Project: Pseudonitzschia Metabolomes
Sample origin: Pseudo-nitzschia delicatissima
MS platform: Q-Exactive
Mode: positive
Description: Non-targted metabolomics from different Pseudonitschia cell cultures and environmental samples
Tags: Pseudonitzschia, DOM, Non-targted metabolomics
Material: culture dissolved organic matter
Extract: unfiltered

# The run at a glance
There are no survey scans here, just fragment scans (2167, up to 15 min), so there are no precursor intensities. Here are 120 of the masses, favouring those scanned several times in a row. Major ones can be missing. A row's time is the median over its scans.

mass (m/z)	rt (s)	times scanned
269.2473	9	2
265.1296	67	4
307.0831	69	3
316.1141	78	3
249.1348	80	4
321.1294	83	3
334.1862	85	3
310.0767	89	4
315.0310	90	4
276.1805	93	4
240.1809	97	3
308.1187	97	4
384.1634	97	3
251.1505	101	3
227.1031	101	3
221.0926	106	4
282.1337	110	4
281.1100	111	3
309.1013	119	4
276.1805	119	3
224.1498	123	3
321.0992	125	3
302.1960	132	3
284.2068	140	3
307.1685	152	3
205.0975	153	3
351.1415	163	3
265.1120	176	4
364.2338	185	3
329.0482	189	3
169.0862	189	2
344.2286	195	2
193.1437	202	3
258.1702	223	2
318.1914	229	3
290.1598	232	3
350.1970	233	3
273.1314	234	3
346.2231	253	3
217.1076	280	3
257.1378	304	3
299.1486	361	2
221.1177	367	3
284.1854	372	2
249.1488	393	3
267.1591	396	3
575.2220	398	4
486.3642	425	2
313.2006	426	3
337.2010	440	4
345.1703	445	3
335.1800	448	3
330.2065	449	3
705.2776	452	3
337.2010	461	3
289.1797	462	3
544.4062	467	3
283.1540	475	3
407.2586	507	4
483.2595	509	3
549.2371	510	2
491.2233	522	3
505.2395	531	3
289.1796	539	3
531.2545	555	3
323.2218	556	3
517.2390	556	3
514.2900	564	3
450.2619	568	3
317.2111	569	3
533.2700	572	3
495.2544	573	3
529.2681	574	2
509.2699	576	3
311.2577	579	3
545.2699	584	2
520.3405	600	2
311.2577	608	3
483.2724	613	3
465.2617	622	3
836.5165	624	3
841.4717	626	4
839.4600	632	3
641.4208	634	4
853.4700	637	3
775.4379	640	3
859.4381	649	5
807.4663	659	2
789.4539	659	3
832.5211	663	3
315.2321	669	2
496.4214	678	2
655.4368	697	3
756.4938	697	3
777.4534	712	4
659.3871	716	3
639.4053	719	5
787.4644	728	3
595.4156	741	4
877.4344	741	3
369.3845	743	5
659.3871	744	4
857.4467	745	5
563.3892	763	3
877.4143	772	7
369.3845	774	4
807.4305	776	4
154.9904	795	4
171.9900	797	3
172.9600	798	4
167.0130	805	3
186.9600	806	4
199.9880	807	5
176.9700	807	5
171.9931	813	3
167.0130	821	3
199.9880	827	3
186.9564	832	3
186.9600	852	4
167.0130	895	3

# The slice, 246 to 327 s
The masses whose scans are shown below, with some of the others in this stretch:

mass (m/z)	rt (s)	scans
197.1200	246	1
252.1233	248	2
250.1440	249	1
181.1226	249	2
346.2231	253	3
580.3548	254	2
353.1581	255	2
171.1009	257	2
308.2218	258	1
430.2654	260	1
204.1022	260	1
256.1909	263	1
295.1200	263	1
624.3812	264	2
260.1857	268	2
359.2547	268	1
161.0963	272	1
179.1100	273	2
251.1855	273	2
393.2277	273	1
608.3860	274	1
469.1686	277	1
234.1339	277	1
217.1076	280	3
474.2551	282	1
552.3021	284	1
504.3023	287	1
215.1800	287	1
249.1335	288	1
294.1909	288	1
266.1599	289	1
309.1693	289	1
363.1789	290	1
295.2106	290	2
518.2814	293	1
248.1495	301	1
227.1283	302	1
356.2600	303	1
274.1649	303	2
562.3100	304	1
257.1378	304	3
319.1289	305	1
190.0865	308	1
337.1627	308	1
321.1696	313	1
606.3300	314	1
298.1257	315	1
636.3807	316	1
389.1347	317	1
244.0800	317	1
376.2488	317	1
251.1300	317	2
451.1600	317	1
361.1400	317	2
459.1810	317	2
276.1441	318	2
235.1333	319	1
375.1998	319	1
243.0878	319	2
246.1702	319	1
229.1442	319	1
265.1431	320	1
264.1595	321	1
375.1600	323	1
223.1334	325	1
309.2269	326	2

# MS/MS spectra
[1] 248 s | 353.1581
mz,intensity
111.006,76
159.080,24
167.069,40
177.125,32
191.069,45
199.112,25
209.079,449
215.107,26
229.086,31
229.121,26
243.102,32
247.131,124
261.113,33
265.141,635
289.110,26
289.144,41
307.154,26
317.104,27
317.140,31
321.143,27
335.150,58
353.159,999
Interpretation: Ion formula probably C18H25O7+. This scan alone may not settle the call.

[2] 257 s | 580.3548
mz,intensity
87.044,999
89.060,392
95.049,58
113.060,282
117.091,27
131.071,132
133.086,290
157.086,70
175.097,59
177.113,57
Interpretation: Ion formula probably C24H54NO14+.
Candidates for C24H50O14 [M+NH4]+, with the chance of each: OCCOCCOCCOCCOCCOCCOCCOCCOCCOCCOCCOCCOO: 20% | OCCOCCOCCOCCOCCOCCOOCCOCCOCCOCCOCCOCCO: 4% | something else: 76%

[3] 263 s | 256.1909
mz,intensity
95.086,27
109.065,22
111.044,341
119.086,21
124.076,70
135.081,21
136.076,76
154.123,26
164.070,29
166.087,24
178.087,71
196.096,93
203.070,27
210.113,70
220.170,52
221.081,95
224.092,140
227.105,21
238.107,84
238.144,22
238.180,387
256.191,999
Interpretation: Ion formula C14H26NO3+; adduct and structure open.

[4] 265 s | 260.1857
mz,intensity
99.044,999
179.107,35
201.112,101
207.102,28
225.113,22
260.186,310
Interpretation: Ion formula C13H26NO4+; adduct and structure open.
Candidates for C13H26NO4 [M]+, with the chance of each: [4-carboxy-3-(3-methylbutanoyloxy)butyl]-trimethylazanium, CC(C)CC(=O)OC(CC[N+](C)(C)C)CC(=O)O: 9% | (4-carboxy-3-pentanoyloxybutyl)-trimethylazanium, CCCCC(=O)OC(CC[N+](C)(C)C)CC(=O)O: 5% | something else: 86%

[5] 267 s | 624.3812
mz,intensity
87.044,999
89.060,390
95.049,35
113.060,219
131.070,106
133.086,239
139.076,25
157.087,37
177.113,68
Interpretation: Fragments with one fitting formula: 133.086 C6H13O3+, 131.070 C6H11O3+, 113.060 C6H9O2+, 89.060 C4H9O2+, 87.044 C4H7O2+. Possible markers: 133.086 (polyethylene glycol unit), 89.060 (polyethylene glycol unit).

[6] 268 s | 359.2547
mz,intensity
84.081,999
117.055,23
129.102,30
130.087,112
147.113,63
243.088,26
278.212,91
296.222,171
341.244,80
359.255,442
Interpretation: Likely formula C18H34N2O5 ([M+H]+, ion C18H35N2O5+).
Candidates for C18H34N2O5 [M+H]+, with the chance of each: NC(CCCCNC(=O)CCCCCCCCCCC(=O)O)C(=O)O (in silico): 9% | NCCCCC(NC(=O)CCCCCCCCCCC(=O)O)C(=O)O (in silico): 8% | something else: 83%

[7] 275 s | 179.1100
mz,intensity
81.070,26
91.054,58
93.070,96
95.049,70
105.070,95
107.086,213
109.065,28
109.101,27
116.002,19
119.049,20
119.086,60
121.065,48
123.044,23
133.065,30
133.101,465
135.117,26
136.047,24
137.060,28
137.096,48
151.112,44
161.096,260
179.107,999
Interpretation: Unknown.

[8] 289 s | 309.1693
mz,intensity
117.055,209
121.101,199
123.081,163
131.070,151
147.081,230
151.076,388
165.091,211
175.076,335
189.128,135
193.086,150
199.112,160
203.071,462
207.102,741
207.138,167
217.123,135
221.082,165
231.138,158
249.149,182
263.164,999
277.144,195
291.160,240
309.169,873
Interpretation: Ion formula probably C17H25O5+.

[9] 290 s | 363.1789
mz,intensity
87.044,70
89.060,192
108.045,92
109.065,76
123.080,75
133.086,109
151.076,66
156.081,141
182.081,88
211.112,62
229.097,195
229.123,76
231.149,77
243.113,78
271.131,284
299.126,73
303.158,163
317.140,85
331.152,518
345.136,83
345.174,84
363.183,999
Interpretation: Ion formula probably C20H27O6+. The call may need more than this one scan.

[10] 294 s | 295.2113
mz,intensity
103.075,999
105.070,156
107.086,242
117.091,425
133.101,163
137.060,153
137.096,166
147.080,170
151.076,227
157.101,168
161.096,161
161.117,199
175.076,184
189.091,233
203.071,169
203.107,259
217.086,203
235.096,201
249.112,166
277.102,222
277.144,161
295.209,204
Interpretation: Likely formula C14H30O6 ([M+H]+, ion C14H31O6+).

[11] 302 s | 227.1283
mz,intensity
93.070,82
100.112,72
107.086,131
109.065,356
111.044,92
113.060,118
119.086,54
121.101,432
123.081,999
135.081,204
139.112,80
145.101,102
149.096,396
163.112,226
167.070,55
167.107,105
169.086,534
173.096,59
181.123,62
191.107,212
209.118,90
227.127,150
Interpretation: Ion formula C12H19O4+; adduct and structure open.

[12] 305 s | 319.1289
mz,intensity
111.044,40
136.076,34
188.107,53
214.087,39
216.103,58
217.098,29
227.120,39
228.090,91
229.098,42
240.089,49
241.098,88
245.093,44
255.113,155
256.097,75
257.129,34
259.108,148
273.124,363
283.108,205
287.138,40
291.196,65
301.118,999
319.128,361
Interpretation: Likely formula C16H18N2O5 ([M+H]+, ion C16H19N2O5+).

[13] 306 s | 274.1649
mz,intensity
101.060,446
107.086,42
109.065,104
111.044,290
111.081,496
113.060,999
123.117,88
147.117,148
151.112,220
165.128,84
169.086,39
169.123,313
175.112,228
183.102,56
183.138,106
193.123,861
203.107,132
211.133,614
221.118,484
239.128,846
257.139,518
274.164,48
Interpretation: Likely formula C13H20O5 ([M+NH4]+, ion C13H24NO5+).
Candidates for C13H20O5 [M+NH4]+, with the chance of each: CC1CC(C)(C2OC(=O)C(C)C(O)C2C)OC1=O: 37% | CC(=O)C1(C)CC2(O)CC(C)(C(C)=O)OC2(C)O1: 8% | something else: 55%

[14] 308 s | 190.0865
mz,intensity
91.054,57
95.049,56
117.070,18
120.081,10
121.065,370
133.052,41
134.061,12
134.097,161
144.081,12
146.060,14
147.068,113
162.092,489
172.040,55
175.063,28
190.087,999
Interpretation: Ion formula C11H12NO2+; adduct and structure open.

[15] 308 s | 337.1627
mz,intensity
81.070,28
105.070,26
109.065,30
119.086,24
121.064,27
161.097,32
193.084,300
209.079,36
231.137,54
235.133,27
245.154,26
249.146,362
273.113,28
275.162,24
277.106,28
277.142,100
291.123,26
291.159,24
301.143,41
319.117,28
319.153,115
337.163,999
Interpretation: Ion formula probably C16H26NaO6+. This scan alone may not settle the call.

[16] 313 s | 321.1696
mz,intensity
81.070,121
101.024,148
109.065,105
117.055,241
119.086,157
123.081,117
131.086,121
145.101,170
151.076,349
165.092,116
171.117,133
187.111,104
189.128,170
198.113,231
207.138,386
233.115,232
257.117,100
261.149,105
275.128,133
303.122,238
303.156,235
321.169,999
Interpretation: Ion formula C18H25O5+; adduct and structure open.

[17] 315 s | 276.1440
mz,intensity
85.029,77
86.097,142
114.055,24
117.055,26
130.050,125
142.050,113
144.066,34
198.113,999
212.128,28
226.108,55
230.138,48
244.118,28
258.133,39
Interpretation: Likely formula C12H21NO6 ([M+H]+, ion C12H22NO6+).

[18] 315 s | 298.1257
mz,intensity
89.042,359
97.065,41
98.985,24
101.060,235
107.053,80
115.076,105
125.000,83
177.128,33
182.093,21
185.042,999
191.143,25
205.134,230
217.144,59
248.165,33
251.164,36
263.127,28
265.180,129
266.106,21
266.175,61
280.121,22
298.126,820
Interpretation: Comes out with scan 17, and together they fit one molecule, C12H21NO6, as [M+H]+ there and [M+Na]+ here. That would make the ion C12H21NNaO6+.

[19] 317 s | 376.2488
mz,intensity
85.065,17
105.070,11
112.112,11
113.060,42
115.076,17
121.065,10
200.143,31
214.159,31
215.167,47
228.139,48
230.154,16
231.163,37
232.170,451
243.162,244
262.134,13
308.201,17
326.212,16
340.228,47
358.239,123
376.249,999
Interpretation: Ion formula C22H34NO4+; adduct and structure open.

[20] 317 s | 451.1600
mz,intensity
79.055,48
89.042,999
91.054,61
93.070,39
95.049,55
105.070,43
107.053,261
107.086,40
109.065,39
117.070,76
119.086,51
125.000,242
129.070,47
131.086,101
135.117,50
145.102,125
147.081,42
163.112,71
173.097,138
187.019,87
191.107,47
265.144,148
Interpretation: Fragments with one fitting formula: 163.112 C11H15O+, 145.102 C11H13+, 131.086 C10H11+, 117.070 C9H9+, 91.054 C7H7+.

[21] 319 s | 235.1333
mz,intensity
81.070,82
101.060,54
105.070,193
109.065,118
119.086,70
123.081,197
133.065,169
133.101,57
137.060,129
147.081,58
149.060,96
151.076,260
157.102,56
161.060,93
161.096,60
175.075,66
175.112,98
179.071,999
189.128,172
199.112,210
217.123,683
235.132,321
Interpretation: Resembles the [M+H]+ spectrum of Alloalantolactone (C=C1C(=O)OC2CC3(C)CCCC(C)=C3CC12, m/z 233.1536); the precursor differs by +O -CH2. Formula C14H18O3, [M+H]+. The scaffold is a hypothesis.

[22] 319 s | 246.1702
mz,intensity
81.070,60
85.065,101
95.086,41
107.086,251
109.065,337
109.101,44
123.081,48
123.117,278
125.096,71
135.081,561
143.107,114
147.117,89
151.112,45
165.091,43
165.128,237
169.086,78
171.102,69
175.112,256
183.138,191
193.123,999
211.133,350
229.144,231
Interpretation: Ion formula C12H24NO4+; adduct and structure open.

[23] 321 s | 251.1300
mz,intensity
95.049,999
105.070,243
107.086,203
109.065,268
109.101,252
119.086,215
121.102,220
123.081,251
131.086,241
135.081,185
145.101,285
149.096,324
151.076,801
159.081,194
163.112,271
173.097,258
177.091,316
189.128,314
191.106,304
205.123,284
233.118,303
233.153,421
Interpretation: Fragments with one fitting formula: 163.112 C11H15O+, 149.096 C10H13O+, 145.101 C11H13+, 109.101 C8H13+, 109.065 C7H9O+.

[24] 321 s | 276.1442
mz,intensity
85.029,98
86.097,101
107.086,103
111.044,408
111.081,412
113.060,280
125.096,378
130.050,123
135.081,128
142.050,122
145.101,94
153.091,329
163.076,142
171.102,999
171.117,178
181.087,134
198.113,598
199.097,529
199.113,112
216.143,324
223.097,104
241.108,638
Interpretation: Ion formula probably C12H22NO6+. This scan alone may not settle the call.

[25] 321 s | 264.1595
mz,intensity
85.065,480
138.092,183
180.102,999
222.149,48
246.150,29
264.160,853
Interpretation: Ion formula C15H22NO3+; adduct and structure open.

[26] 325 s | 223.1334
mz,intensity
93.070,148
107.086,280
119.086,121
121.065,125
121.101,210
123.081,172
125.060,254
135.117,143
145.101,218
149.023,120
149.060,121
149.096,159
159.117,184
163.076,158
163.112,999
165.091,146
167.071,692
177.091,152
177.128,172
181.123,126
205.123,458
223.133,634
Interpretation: Ion formula C13H19O3+; adduct and structure open.

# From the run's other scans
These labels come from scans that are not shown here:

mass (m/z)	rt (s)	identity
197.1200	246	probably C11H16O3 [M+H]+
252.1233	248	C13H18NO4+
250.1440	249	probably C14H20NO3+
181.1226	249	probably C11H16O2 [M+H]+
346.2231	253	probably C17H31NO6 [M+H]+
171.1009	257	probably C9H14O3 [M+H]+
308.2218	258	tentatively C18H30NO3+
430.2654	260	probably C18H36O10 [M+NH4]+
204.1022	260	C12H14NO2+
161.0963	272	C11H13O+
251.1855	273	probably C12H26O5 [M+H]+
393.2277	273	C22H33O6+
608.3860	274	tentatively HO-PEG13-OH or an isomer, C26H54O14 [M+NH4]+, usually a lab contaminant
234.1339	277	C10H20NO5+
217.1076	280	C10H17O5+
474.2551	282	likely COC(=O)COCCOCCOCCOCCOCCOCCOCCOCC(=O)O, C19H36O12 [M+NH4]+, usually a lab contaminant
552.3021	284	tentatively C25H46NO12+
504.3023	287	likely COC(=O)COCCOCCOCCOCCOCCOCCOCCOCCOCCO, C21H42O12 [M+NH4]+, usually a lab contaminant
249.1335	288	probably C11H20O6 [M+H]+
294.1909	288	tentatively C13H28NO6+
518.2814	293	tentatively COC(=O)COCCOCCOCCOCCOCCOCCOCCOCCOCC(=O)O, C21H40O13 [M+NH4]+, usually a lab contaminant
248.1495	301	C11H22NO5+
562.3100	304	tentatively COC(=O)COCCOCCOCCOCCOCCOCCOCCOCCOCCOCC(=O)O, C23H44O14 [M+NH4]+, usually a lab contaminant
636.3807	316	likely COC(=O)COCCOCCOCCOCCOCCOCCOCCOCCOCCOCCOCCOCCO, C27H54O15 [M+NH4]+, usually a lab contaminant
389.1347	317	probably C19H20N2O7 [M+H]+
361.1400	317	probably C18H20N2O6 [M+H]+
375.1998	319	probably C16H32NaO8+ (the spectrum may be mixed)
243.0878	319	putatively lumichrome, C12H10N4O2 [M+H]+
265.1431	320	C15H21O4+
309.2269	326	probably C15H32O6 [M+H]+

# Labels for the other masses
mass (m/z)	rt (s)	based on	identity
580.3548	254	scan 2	tentatively C24H54NO14+, in a PEG-type series, so probably a contaminant
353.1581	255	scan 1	tentatively C18H25O7+
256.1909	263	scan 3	C14H26NO3+
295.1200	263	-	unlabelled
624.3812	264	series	likely a PEG-type polymer or detergent, one of a series with steps of C2H4O
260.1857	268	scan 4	C13H26NO4+
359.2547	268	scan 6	probably C18H34N2O5 [M+H]+
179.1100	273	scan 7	unlabelled
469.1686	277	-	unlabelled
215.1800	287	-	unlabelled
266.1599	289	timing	probably [M+NH4]+ of the molecule that gives 249.1335 (C11H20O6)
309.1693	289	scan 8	tentatively C17H25O5+
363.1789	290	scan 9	tentatively C20H27O6+
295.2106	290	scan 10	probably C14H30O6 [M+H]+
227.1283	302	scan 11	C12H19O4+
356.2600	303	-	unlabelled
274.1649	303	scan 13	probably C13H20O5 [M+NH4]+
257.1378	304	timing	probably [M+H]+ of the molecule that gives 274.1649 (C13H20O5)
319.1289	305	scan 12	probably C16H18N2O5 [M+H]+
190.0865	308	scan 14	C11H12NO2+
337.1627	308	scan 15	tentatively C16H26NaO6+
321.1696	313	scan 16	C18H25O5+
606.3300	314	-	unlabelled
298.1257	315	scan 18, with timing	probably [M+Na]+ of the molecule that gives 276.1441 (C12H21NO6)
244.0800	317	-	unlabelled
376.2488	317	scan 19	C22H34NO4+
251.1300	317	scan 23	unlabelled
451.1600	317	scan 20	unlabelled
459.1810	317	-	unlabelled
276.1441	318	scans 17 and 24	probably C12H21NO6 [M+H]+
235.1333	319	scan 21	probably C14H18O3 [M+H]+
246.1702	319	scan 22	C12H24NO4+
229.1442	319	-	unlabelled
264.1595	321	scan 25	C15H22NO3+
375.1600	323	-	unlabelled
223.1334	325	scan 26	C13H19O3+

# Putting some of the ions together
- At 288 s, 2 masses probably come from one molecule, C11H20O6: 249.1335 [M+H]+ and 266.1599 [M+NH4]+.
- At 303 s, 2 masses probably come from one molecule, C13H20O5: 274.1649 [M+NH4]+ and 257.1378 [M+H]+.
- At 318 s, 2 masses probably come from one molecule, C12H21NO6: 276.1441 [M+H]+ and 298.1257 [M+Na]+.